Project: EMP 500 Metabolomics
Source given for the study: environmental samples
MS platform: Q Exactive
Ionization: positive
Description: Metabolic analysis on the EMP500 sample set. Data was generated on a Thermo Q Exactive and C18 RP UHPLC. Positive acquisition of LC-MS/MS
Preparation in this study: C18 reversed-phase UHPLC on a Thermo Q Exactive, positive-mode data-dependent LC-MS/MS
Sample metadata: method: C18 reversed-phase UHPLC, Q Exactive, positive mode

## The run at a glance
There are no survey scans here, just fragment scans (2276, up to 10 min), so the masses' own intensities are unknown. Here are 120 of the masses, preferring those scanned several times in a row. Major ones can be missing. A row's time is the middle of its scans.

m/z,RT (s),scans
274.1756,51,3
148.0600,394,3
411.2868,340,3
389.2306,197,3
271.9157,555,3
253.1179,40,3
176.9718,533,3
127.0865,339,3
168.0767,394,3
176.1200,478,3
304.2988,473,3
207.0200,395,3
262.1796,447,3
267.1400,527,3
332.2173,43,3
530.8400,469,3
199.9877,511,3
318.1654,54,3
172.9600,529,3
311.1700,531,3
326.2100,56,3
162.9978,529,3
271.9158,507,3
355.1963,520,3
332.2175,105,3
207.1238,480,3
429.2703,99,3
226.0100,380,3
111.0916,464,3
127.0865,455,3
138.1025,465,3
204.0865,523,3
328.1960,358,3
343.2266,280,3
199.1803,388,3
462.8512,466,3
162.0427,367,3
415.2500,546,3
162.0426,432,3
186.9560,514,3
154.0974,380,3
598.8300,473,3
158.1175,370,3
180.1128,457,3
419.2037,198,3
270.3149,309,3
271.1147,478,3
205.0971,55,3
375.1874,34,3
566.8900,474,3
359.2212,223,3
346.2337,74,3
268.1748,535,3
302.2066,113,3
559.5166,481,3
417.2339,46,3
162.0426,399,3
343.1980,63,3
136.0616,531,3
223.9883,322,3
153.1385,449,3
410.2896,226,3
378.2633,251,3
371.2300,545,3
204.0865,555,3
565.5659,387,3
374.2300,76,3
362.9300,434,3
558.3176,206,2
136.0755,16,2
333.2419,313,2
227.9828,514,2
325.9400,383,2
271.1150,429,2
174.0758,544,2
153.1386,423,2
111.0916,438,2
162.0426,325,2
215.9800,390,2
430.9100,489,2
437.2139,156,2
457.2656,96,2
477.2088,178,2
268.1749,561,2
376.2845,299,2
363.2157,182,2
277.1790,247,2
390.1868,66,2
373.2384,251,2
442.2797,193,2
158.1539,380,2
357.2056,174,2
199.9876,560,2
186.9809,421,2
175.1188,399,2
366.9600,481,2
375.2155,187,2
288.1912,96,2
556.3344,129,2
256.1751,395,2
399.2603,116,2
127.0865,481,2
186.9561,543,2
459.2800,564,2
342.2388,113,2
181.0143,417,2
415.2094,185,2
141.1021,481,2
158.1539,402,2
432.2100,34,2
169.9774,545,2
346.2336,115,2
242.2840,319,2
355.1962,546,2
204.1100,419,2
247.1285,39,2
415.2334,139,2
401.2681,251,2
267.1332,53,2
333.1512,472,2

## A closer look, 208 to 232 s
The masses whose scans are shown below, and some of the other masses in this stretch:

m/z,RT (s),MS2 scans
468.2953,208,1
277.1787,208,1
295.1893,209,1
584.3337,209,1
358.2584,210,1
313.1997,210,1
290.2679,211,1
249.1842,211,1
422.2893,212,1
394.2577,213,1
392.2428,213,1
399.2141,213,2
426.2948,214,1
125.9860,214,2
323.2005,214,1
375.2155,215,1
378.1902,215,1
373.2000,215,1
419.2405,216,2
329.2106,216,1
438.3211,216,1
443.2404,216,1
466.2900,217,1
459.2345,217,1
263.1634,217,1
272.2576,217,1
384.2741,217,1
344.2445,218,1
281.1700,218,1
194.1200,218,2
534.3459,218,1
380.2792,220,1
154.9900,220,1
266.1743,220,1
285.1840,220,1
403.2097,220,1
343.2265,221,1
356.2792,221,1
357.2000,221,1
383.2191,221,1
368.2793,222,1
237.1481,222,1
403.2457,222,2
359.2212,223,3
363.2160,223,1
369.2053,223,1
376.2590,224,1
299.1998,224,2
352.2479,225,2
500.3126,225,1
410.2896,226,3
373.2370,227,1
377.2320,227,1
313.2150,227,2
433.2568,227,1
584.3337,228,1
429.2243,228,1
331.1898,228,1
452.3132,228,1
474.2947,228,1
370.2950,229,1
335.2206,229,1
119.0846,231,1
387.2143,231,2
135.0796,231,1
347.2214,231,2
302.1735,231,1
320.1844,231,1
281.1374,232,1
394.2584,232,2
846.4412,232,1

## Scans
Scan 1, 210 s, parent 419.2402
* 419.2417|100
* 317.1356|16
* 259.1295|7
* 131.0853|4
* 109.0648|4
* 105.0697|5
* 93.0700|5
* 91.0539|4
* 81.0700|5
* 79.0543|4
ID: Best ion formula, uncertain: C22H36NaO6+. Estimated probability 0.55.
Assigned peaks: 79.0543 C6H7+ | 81.0700 C6H9+ | 91.0539 C7H7+ | 93.0700 C7H9+ | 105.0697 C8H9+ | 109.0648 C7H9O+ | 131.0853 C10H11+ | 259.1295 C14H20NaO3+ | 317.1356 C16H22NaO5+ | 419.2417 C22H36NaO6+ (precursor)

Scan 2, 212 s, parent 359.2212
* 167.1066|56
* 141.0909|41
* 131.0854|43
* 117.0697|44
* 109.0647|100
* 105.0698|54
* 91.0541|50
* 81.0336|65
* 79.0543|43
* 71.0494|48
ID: C22H31O4+; most likely C22H30O4 as [M+H]+. No structure assigned. Estimated probability 0.77.
Assigned peaks: 71.0494 C4H7O+ | 79.0543 C6H7+ | 81.0336 C5H5O+ | 91.0541 C7H7+ | 105.0698 C8H9+ | 109.0647 C7H9O+ | 117.0697 C9H9+ | 131.0854 C10H11+ | 141.0909 C8H13O2+ | 167.1066 C10H15O2+

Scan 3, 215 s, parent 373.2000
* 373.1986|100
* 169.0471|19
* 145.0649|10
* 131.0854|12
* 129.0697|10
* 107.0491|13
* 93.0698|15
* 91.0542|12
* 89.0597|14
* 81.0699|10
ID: Best ion formula, uncertain: C22H29O5+. Estimated probability 0.50.
Assigned peaks: 81.0699 C6H9+ | 91.0542 C7H7+ | 93.0698 C7H9+ | 107.0491 C7H7O+ | 129.0697 C10H9+ | 131.0854 C10H11+ | 145.0649 C10H9O+ | 373.1986 C22H29O5+ (precursor)

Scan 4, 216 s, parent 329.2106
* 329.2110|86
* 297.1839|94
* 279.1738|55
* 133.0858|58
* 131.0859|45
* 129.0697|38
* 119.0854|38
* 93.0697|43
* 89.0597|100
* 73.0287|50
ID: Ion formula C21H29O3+; adduct and structure open. Estimated probability 1.00.
Assigned peaks: 73.0287 C3H5O2+ | 93.0697 C7H9+ | 119.0854 C9H11+ | 129.0697 C10H9+ | 131.0859 C10H11+ | 279.1738 C20H23O+ | 297.1839 C20H25O2+ (CH4O lost) | 329.2110 C21H29O3+ (precursor)

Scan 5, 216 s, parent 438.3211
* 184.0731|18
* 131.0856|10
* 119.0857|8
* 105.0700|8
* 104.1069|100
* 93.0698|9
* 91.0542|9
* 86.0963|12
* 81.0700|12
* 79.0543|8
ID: Best ion formula, uncertain: C25H44NO5+. Estimated probability 0.55.
Assigned peaks: 79.0543 C6H7+ | 81.0700 C6H9+ | 86.0963 C5H12N+ | 91.0542 C7H7+ | 93.0698 C7H9+ | 104.1069 C5H14NO+ | 105.0700 C8H9+ | 119.0857 C9H11+ | 131.0856 C10H11+

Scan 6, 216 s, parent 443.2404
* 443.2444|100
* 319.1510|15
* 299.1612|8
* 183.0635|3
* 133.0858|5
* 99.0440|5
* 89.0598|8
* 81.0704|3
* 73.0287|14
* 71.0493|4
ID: Low-mass fragments fit 133.0858 C6H13O3+, 99.0440 C5H7O2+, 89.0598 C4H9O2+, 81.0704 C6H9+, 73.0287 C3H5O2+, 71.0493 C4H7O+. Formula candidates: C24H36NaO6+ 0.14. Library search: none.

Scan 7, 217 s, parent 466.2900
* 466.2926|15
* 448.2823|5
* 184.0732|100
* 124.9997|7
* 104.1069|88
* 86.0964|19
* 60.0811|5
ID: LPC 14:1, C22H44NO7P, [M+H]+; lysophosphatidylcholine by its class-specific fragments.
Assigned peaks: 60.0811 C3H10N+ | 86.0964 C5H12N+ | 104.1069 C5H14NO+ | 124.9997 C2H6O4P+ | 184.0732 C5H15NO4P+ | 448.2823 C22H43NO6P+ (H2O lost) | 466.2926 C22H45NO7P+ (precursor)

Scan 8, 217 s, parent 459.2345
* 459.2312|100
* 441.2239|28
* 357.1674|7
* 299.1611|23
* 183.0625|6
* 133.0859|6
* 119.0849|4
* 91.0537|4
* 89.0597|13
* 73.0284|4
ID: Losses from the precursor: H2O to 441.2239. Formula candidates: C24H36NaO7+ 0.70. The first would be C24H36O7 as [M+Na]+. Assuming C24H36NaO7+: assigned product ions: 441.2239 C24H34NaO6+, 357.1674 C19H26NaO5+, 299.1611 C17H24NaO3+, 183.0625 C7H12NaO4+, 119.0849 C9H11+, 91.0537 C7H7+, 73.0284 C3H5O2+. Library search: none.

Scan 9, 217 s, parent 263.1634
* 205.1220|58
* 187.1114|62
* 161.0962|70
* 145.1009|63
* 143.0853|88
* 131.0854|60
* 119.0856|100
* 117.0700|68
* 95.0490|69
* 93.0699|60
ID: Ion formula C16H23O3+; adduct and structure open. Estimated probability 1.00.
Assigned peaks: 93.0699 C7H9+ | 95.0490 C6H7O+ | 117.0700 C9H9+ | 119.0856 C9H11+ | 131.0854 C10H11+ | 143.0853 C11H11+ | 145.1009 C11H13+ | 161.0962 C11H13O+ | 187.1114 C13H15O+ (C3H8O2 lost) | 205.1220 C13H17O2+ (C3H6O lost)

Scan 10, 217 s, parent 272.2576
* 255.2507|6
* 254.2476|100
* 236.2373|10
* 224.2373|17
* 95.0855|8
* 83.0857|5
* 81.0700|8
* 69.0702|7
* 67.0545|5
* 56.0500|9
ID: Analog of SPB 17:1;O2; mass difference -14.0157, -CH2. Formula C16H33NO2, [M+H]+. Suggests one CH2 fewer (demethylated form or lower homolog). The scaffold is a hypothesis.
Assigned peaks: 56.0500 C3H6N+ | 67.0545 C5H7+ | 69.0702 C5H9+ | 81.0700 C6H9+ | 83.0857 C6H11+ | 95.0855 C7H11+ | 224.2373 C15H30N+ (CH4O2 lost) | 236.2373 C16H30N+ (2 H2O lost) | 254.2476 C16H32NO+ (H2O lost)

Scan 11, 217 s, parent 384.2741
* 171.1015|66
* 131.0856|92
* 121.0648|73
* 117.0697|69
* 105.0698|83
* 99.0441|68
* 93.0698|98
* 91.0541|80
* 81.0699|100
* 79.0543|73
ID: Ion formula C21H38NO5+; adduct and structure open. Estimated probability 0.91.
Assigned peaks: 79.0543 C6H7+ | 81.0699 C6H9+ | 91.0541 C7H7+ | 93.0698 C7H9+ | 99.0441 C5H7O2+ | 105.0698 C8H9+ | 117.0697 C9H9+ | 121.0648 C8H9O+ | 131.0856 C10H11+ | 171.1015 C9H15O3+

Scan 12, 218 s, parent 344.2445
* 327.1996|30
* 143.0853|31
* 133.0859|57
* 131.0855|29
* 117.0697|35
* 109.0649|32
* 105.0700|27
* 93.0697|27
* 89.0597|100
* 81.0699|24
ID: Low-mass fragments fit 143.0853 C11H11+, 133.0859 C6H13O3+, 131.0855 C10H11+, 117.0697 C9H9+, 109.0649 C7H9O+, 105.0700 C8H9+, 93.0697 C7H9+, 89.0597 C4H9O2+, 81.0699 C6H9+. No formula scored well. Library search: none.

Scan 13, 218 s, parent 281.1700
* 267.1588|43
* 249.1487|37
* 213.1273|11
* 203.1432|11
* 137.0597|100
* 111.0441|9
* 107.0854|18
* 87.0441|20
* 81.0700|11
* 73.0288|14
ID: Low-mass fragments fit 107.0854 C8H11+, 87.0441 C4H7O2+, 81.0700 C6H9+, 73.0288 C3H5O2+. No formula scored well. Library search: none.

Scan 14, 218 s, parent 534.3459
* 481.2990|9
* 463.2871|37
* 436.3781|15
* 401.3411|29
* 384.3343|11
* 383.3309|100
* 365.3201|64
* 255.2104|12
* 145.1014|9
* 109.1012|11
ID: Best ion formula, uncertain: C27H52NO7S+. This scan alone may not settle the call.

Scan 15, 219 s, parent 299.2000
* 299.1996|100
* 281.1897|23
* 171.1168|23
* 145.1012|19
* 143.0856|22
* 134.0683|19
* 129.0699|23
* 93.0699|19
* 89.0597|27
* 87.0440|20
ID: Ion formula C20H27O2+; adduct and structure open. Estimated probability 1.00.
Assigned peaks: 87.0440 C4H7O2+ | 93.0699 C7H9+ | 129.0699 C10H9+ | 143.0856 C11H11+ | 145.1012 C11H13+ | 171.1168 C13H15+ | 281.1897 C20H25O+ (H2O lost) | 299.1996 C20H27O2+ (precursor)

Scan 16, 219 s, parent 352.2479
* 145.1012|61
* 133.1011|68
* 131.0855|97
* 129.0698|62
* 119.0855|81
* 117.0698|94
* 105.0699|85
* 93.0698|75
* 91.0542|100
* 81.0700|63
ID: C20H34NO4+; most likely C20H30O4 as [M+NH4]+. No structure assigned. Estimated probability 0.96. Likely class: Fatty Acyls.
Assigned peaks: 81.0700 C6H9+ | 91.0542 C7H7+ | 93.0698 C7H9+ | 105.0699 C8H9+ | 117.0698 C9H9+ | 119.0855 C9H11+ | 129.0698 C10H9+ | 131.0855 C10H11+ | 133.1011 C10H13+ | 145.1012 C11H13+

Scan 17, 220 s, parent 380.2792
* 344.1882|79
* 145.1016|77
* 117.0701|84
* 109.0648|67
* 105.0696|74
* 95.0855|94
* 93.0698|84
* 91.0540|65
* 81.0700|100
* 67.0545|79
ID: C22H38NO4+; most likely C22H34O4 as [M+NH4]+. No structure assigned. Estimated probability 0.86.
Assigned peaks: 67.0545 C5H7+ | 81.0700 C6H9+ | 91.0540 C7H7+ | 93.0698 C7H9+ | 95.0855 C7H11+ | 105.0696 C8H9+ | 109.0648 C7H9O+ | 117.0701 C9H9+ | 145.1016 C11H13+

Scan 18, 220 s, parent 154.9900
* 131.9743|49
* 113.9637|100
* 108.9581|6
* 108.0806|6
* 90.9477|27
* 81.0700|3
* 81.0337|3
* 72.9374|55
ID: Likely inorganic or metal-containing ion. Estimated probability 0.80.

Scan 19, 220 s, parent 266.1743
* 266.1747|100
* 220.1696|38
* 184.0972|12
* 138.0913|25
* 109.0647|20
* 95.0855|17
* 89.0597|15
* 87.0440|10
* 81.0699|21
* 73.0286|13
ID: Ion formula C15H24NO3+; adduct and structure open. Estimated probability 0.99.
Assigned peaks: 73.0286 C3H5O2+ | 81.0699 C6H9+ | 87.0440 C4H7O2+ | 95.0855 C7H11+ | 109.0647 C7H9O+ | 138.0913 C8H12NO+ | 184.0972 C9H14NO3+ (C6H10 lost) | 220.1696 C14H22NO+ (CH2O2 lost) | 266.1747 C15H24NO3+ (precursor)

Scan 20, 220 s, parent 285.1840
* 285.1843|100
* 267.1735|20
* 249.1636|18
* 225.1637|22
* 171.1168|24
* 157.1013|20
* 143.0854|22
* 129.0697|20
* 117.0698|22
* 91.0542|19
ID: Ion formula C19H25O2+; adduct and structure open. Estimated probability 1.00.
Assigned peaks: 91.0542 C7H7+ | 117.0698 C9H9+ | 129.0697 C10H9+ | 143.0854 C11H11+ | 157.1013 C12H13+ | 171.1168 C13H15+ | 225.1637 C17H21+ (C2H4O2 lost) | 249.1636 C19H21+ (2 H2O lost) | 267.1735 C19H23O+ (H2O lost) | 285.1843 C19H25O2+ (precursor)

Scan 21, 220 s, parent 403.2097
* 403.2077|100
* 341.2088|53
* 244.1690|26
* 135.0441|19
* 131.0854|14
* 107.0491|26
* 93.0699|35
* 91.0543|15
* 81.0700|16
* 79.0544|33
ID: Low-mass fragments fit 131.0854 C10H11+, 107.0491 C7H7O+, 93.0699 C7H9+, 91.0543 C7H7+, 81.0700 C6H9+, 79.0544 C6H7+. No formula scored well. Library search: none.

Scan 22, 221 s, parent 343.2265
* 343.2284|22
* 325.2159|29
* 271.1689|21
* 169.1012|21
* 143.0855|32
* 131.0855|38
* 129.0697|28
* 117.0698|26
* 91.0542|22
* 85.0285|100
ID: Ion formula C22H31O3+; adduct and structure open. Estimated probability 1.00.
Assigned peaks: 85.0285 C4H5O2+ | 91.0542 C7H7+ | 117.0698 C9H9+ | 129.0697 C10H9+ | 131.0855 C10H11+ | 143.0855 C11H11+ | 169.1012 C13H13+ | 271.1689 C18H23O2+ (C4H8O lost) | 325.2159 C22H29O2+ (H2O lost) | 343.2284 C22H31O3+ (precursor)

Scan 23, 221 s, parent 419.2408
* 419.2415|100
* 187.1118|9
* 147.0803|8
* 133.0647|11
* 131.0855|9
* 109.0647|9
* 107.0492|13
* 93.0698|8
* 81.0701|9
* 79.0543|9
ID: Best ion formula, uncertain: C24H35O6+. Estimated probability 0.69.
Assigned peaks: 79.0543 C6H7+ | 81.0701 C6H9+ | 93.0698 C7H9+ | 107.0492 C7H7O+ | 109.0647 C7H9O+ | 131.0855 C10H11+ | 133.0647 C9H9O+ | 147.0803 C10H11O+ | 187.1118 C13H15O+ | 419.2415 C24H35O6+ (precursor)

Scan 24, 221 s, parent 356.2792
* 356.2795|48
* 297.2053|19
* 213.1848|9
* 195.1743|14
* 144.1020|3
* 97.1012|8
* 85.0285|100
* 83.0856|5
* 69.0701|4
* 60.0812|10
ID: acylcarnitine; CAR 13:1; C20H37NO4; [M+H]+.
Assigned peaks: 60.0812 C3H10N+ | 69.0701 C5H9+ | 83.0856 C6H11+ | 85.0285 C4H5O2+ | 97.1012 C7H13+ | 195.1743 C13H23O+ | 213.1848 C13H25O2+ | 297.2053 C17H29O4+ (C3H9N lost) | 356.2795 C20H38NO4+ (precursor)

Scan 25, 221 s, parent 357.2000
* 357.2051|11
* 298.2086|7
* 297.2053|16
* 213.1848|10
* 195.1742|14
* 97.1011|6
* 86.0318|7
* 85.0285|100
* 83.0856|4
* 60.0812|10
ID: Low-mass fragments fit 97.1011 C7H13+, 85.0285 C4H5O2+, 60.0812 C3H10N+. No formula scored well. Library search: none.

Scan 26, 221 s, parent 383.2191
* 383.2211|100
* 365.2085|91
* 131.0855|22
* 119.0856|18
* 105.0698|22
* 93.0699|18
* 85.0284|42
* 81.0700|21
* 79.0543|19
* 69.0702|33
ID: [M+Na]+ of C22H32O4; best candidate, uncertain: Iloprost, CC#CCC(C)C(O)C=CC1C(O)CC2CC(=CCCCC(=O)O)CC21. Estimated probability 0.54.
Chance of each structure for C22H32O4 [M+Na]+: Iloprost, CC#CCC(C)C(O)C=CC1C(O)CC2CC(=CCCCC(=O)O)CC21 0.54 | O=C(O)CCC=CC1=CC2CC(O)C(C=CC(O)C3CCCCC3)C2C1 0.03 | something else 0.43
Assigned peaks: 69.0702 C5H9+ | 79.0543 C6H7+ | 81.0700 C6H9+ | 85.0284 C4H5O2+ | 93.0699 C7H9+ | 105.0698 C8H9+ | 119.0856 C9H11+ | 131.0855 C10H11+ | 365.2085 C22H30NaO3+ (H2O lost) | 383.2211 C22H32NaO4+ (precursor)

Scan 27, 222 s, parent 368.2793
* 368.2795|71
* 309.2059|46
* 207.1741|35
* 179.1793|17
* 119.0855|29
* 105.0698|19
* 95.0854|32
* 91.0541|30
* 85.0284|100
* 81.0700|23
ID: [M+H]+ of CAR 14:2, C21H37NO4 (rule-based lipid annotation). Double-bond position and branching are not determined.
Assigned peaks: 81.0700 C6H9+ | 85.0284 C4H5O2+ | 91.0541 C7H7+ | 95.0854 C7H11+ | 105.0698 C8H9+ | 119.0855 C9H11+ | 179.1793 C13H23+ | 207.1741 C14H23O+ | 309.2059 C18H29O4+ (C3H9N lost) | 368.2795 C21H38NO4+ (precursor)

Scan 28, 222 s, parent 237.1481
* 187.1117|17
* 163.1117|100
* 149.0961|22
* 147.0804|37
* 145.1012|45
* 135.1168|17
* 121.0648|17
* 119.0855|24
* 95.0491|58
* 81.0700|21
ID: Ion formula C14H21O3+; adduct and structure open. Estimated probability 1.00.
Assigned peaks: 81.0700 C6H9+ | 95.0491 C6H7O+ | 119.0855 C9H11+ | 121.0648 C8H9O+ | 135.1168 C10H15+ | 145.1012 C11H13+ (C3H8O3 lost) | 147.0804 C10H11O+ (C4H10O2 lost) | 149.0961 C10H13O+ (C4H8O2 lost) | 163.1117 C11H15O+ (C3H6O2 lost) | 187.1117 C13H15O+

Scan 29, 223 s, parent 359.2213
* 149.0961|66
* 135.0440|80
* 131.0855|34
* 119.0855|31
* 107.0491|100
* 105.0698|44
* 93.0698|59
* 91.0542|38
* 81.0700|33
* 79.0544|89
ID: Ion formula C22H31O4+; adduct and structure open. Estimated probability 1.00.
Assigned peaks: 79.0544 C6H7+ | 81.0700 C6H9+ | 91.0542 C7H7+ | 93.0698 C7H9+ | 105.0698 C8H9+ | 107.0491 C7H7O+ | 119.0855 C9H11+ | 131.0855 C10H11+ | 135.0440 C8H7O2+ | 149.0961 C10H13O+

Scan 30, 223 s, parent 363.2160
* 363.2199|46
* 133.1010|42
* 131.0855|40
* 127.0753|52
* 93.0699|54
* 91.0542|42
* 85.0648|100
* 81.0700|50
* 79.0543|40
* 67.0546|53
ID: Ion formula C21H31O5+; adduct and structure open. Estimated probability 1.00.
Assigned peaks: 67.0546 C5H7+ | 79.0543 C6H7+ | 81.0700 C6H9+ | 85.0648 C5H9O+ | 91.0542 C7H7+ | 93.0699 C7H9+ | 127.0753 C7H11O2+ | 131.0855 C10H11+ | 133.1010 C10H13+ | 363.2199 C21H31O5+ (precursor)

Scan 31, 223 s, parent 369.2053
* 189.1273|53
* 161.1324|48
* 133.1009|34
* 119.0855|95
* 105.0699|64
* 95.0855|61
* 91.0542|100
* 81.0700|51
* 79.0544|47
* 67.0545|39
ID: Best ion formula, uncertain: C23H29O4+. Estimated probability 0.85.
Assigned peaks: 67.0545 C5H7+ | 79.0544 C6H7+ | 81.0700 C6H9+ | 91.0542 C7H7+ | 95.0855 C7H11+ | 105.0699 C8H9+ | 119.0855 C9H11+ | 133.1009 C10H13+ | 161.1324 C12H17+ | 189.1273 C13H17O+

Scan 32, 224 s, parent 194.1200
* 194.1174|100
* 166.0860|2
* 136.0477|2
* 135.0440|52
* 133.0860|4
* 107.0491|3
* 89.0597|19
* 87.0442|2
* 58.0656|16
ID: C11H16NO2+; most likely C11H15NO2 as [M+H]+. No structure assigned. Estimated probability 0.83.
Chance of each structure for C11H15NO2 [M+H]+: Butyl 4-aminobenzoate, CCCCOC(=O)c1ccc(N)cc1 0.20 | pentyl pyridine-4-carboxylate, CCCCCOC(=O)c1ccncc1 0.04 | something else 0.76
Assigned peaks: 58.0656 C3H8N+ | 87.0442 C4H7O2+ | 107.0491 C7H7O+ (C4H9NO lost) | 135.0440 C8H7O2+ (C3H9N lost) | 194.1174 C11H16NO2+ (precursor)

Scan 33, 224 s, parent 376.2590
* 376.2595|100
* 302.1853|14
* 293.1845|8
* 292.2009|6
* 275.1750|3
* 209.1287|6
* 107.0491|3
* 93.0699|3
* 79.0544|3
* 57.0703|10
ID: [M+H]+ of C21H33N3O3; best candidate, uncertain: CC(C)(C)C(=O)Nc1cc(NC(=O)C(C)(C)C)cc(NC(=O)C(C)(C)C)c1. Estimated probability 0.57.
Chance of each structure for C21H33N3O3 [M+H]+: CC(C)(C)C(=O)Nc1cc(NC(=O)C(C)(C)C)cc(NC(=O)C(C)(C)C)c1 0.57 | CC(C)(C)C(=O)Nc1cccc(NC(=O)C(C)(C)C)c1NC(=O)C(C)(C)C 0.04 | something else 0.39
Assigned peaks: 57.0703 C4H9+ | 79.0544 C6H7+ | 93.0699 C7H9+ | 107.0491 C7H7O+ | 209.1287 C11H17N2O2+ | 275.1750 C16H23N2O2+ | 292.2009 C16H26N3O2+ (C5H8O lost) | 302.1853 C17H24N3O2+ (C4H10O lost) | 376.2595 C21H34N3O3+ (precursor)

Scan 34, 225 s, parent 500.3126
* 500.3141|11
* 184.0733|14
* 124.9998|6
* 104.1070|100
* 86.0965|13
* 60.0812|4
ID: Ion formula C26H47NO6P+; adduct and structure open. Estimated probability 0.97. Likely class: Glycerophospholipids.
Assigned peaks: 86.0965 C5H12N+ | 104.1070 C5H14NO+ | 124.9998 C2H6O4P+ | 184.0733 C5H15NO4P+ | 500.3141 C26H47NO6P+ (precursor)

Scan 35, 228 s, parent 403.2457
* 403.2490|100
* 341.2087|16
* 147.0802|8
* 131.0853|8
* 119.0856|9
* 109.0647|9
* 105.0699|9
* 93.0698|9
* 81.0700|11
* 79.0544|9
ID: Low-mass fragments fit 131.0853 C10H11+, 119.0856 C9H11+, 109.0647 C7H9O+, 105.0699 C8H9+, 93.0698 C7H9+, 81.0700 C6H9+, 79.0544 C6H7+. No formula scored well. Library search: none.

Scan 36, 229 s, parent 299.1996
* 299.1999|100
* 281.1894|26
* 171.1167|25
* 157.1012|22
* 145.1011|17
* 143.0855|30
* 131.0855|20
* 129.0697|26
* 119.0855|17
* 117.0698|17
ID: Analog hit: FA 20:5;O | [M+H-H2O]+ | delta -2.0157 | -H2. Ion formula C20H27O2+. Treat the relationship as a lead only.
Assigned peaks: 117.0698 C9H9+ | 119.0855 C9H11+ | 129.0697 C10H9+ | 131.0855 C10H11+ | 143.0855 C11H11+ | 145.1011 C11H13+ | 157.1012 C12H13+ | 171.1167 C13H15+ | 281.1894 C20H25O+ (H2O lost) | 299.1999 C20H27O2+ (precursor)

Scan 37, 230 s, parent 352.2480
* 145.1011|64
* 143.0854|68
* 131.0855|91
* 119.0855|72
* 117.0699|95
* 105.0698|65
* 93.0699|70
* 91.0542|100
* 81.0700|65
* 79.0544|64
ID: C20H34NO4+; most likely C20H30O4 as [M+NH4]+. No structure assigned. Estimated probability 0.97.
Assigned peaks: 79.0544 C6H7+ | 81.0700 C6H9+ | 91.0542 C7H7+ | 93.0699 C7H9+ | 105.0698 C8H9+ | 117.0699 C9H9+ | 119.0855 C9H11+ | 131.0855 C10H11+ | 143.0854 C11H11+ | 145.1011 C11H13+

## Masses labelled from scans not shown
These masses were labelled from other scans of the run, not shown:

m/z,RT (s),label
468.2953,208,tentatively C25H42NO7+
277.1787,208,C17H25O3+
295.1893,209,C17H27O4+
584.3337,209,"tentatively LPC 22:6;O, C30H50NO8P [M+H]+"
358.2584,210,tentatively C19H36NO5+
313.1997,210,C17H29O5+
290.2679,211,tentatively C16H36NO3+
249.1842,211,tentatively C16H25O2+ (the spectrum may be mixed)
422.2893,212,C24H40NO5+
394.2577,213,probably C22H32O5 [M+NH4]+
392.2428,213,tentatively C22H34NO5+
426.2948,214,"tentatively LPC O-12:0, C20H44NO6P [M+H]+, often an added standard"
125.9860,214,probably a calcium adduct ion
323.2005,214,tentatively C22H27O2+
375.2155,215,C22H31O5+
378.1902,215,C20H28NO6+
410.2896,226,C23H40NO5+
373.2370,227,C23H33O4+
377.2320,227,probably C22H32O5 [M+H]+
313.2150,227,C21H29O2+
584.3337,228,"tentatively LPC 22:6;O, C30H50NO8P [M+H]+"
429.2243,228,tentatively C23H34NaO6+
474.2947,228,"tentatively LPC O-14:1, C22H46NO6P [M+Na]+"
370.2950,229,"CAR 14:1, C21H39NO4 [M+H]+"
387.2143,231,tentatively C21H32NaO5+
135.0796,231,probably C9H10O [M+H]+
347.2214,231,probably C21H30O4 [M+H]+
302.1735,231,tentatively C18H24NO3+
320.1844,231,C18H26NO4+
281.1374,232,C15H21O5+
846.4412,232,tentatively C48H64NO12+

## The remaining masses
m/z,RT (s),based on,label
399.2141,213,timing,probably [M+Na]+ of the molecule that gives 394.2577 (C22H32O5)
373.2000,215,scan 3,tentatively C22H29O5+
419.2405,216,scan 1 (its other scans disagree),tentatively C22H36NaO6+
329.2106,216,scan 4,C21H29O3+
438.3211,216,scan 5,tentatively C25H44NO5+
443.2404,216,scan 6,unknown
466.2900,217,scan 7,"LPC 14:1, C22H44NO7P [M+H]+"
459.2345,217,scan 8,unknown
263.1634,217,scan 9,C16H23O3+
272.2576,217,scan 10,probably C16H33NO2 [M+H]+
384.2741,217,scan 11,C21H38NO5+
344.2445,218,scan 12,unknown
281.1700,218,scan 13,unknown
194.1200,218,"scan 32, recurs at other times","probably C11H15NO2 [M+H]+ (perhaps background, or a peak's tail)"
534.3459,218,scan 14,tentatively C27H52NO7S+
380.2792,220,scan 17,probably C22H34O4 [M+NH4]+
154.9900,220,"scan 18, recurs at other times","probably an inorganic or metal-containing ion (perhaps background, or a peak's tail)"
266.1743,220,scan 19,C15H24NO3+
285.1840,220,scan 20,C19H25O2+
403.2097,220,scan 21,unknown
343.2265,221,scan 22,C22H31O3+
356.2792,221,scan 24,"CAR 13:1, C20H37NO4 [M+H]+"
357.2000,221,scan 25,unknown
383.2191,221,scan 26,"tentatively Iloprost, C22H32O4 [M+Na]+"
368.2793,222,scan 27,"CAR 14:2, C21H37NO4 [M+H]+"
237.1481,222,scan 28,C14H21O3+
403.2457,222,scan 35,unknown
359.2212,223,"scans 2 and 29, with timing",probably [M+H-H2O]+ of the molecule that gives 377.2320 (C22H32O5)
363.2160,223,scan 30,C21H31O5+
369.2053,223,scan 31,tentatively C23H29O4+
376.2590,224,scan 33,"tentatively CC(C)(C)C(=O)Nc1cc(NC(=O)C(C)(C)C)cc(NC(=O)C(C)(C)C)c1, C21H33N3O3 [M+H]+, usually a lab contaminant"
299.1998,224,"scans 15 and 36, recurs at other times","C20H27O2+ (perhaps background, or a peak's tail)"
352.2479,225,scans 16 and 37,probably C20H30O4 [M+NH4]+
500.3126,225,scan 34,C26H47NO6P+
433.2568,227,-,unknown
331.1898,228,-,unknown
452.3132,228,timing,probably [M+H]+ of the molecule that gives 474.2947 (tentatively LPC O-14:1)
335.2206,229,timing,probably [M+H]+ of the molecule that gives 352.2479 (C20H30O4)
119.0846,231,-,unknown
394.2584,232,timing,probably [M+NH4]+ of the molecule that gives 377.2320 (C22H32O5)

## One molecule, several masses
- At 213 s, 2 masses probably come from one molecule, C22H32O5: 394.2577 [M+NH4]+ and 399.2141 [M+Na]+.
- At 225 s, 2 masses probably come from one molecule, C20H30O4: 352.2479 [M+NH4]+ and 335.2206 [M+H]+.
- At 227 s, 3 masses probably come from one molecule, C22H32O5: 377.2320 [M+H]+, 394.2584 [M+NH4]+ and 359.2212 [M+H-H2O]+.
- At 228 s, 2 masses probably come from one molecule, tentatively LPC O-14:1 (C22H46NO6P): 474.2947 [M+Na]+ and 452.3132 [M+H]+.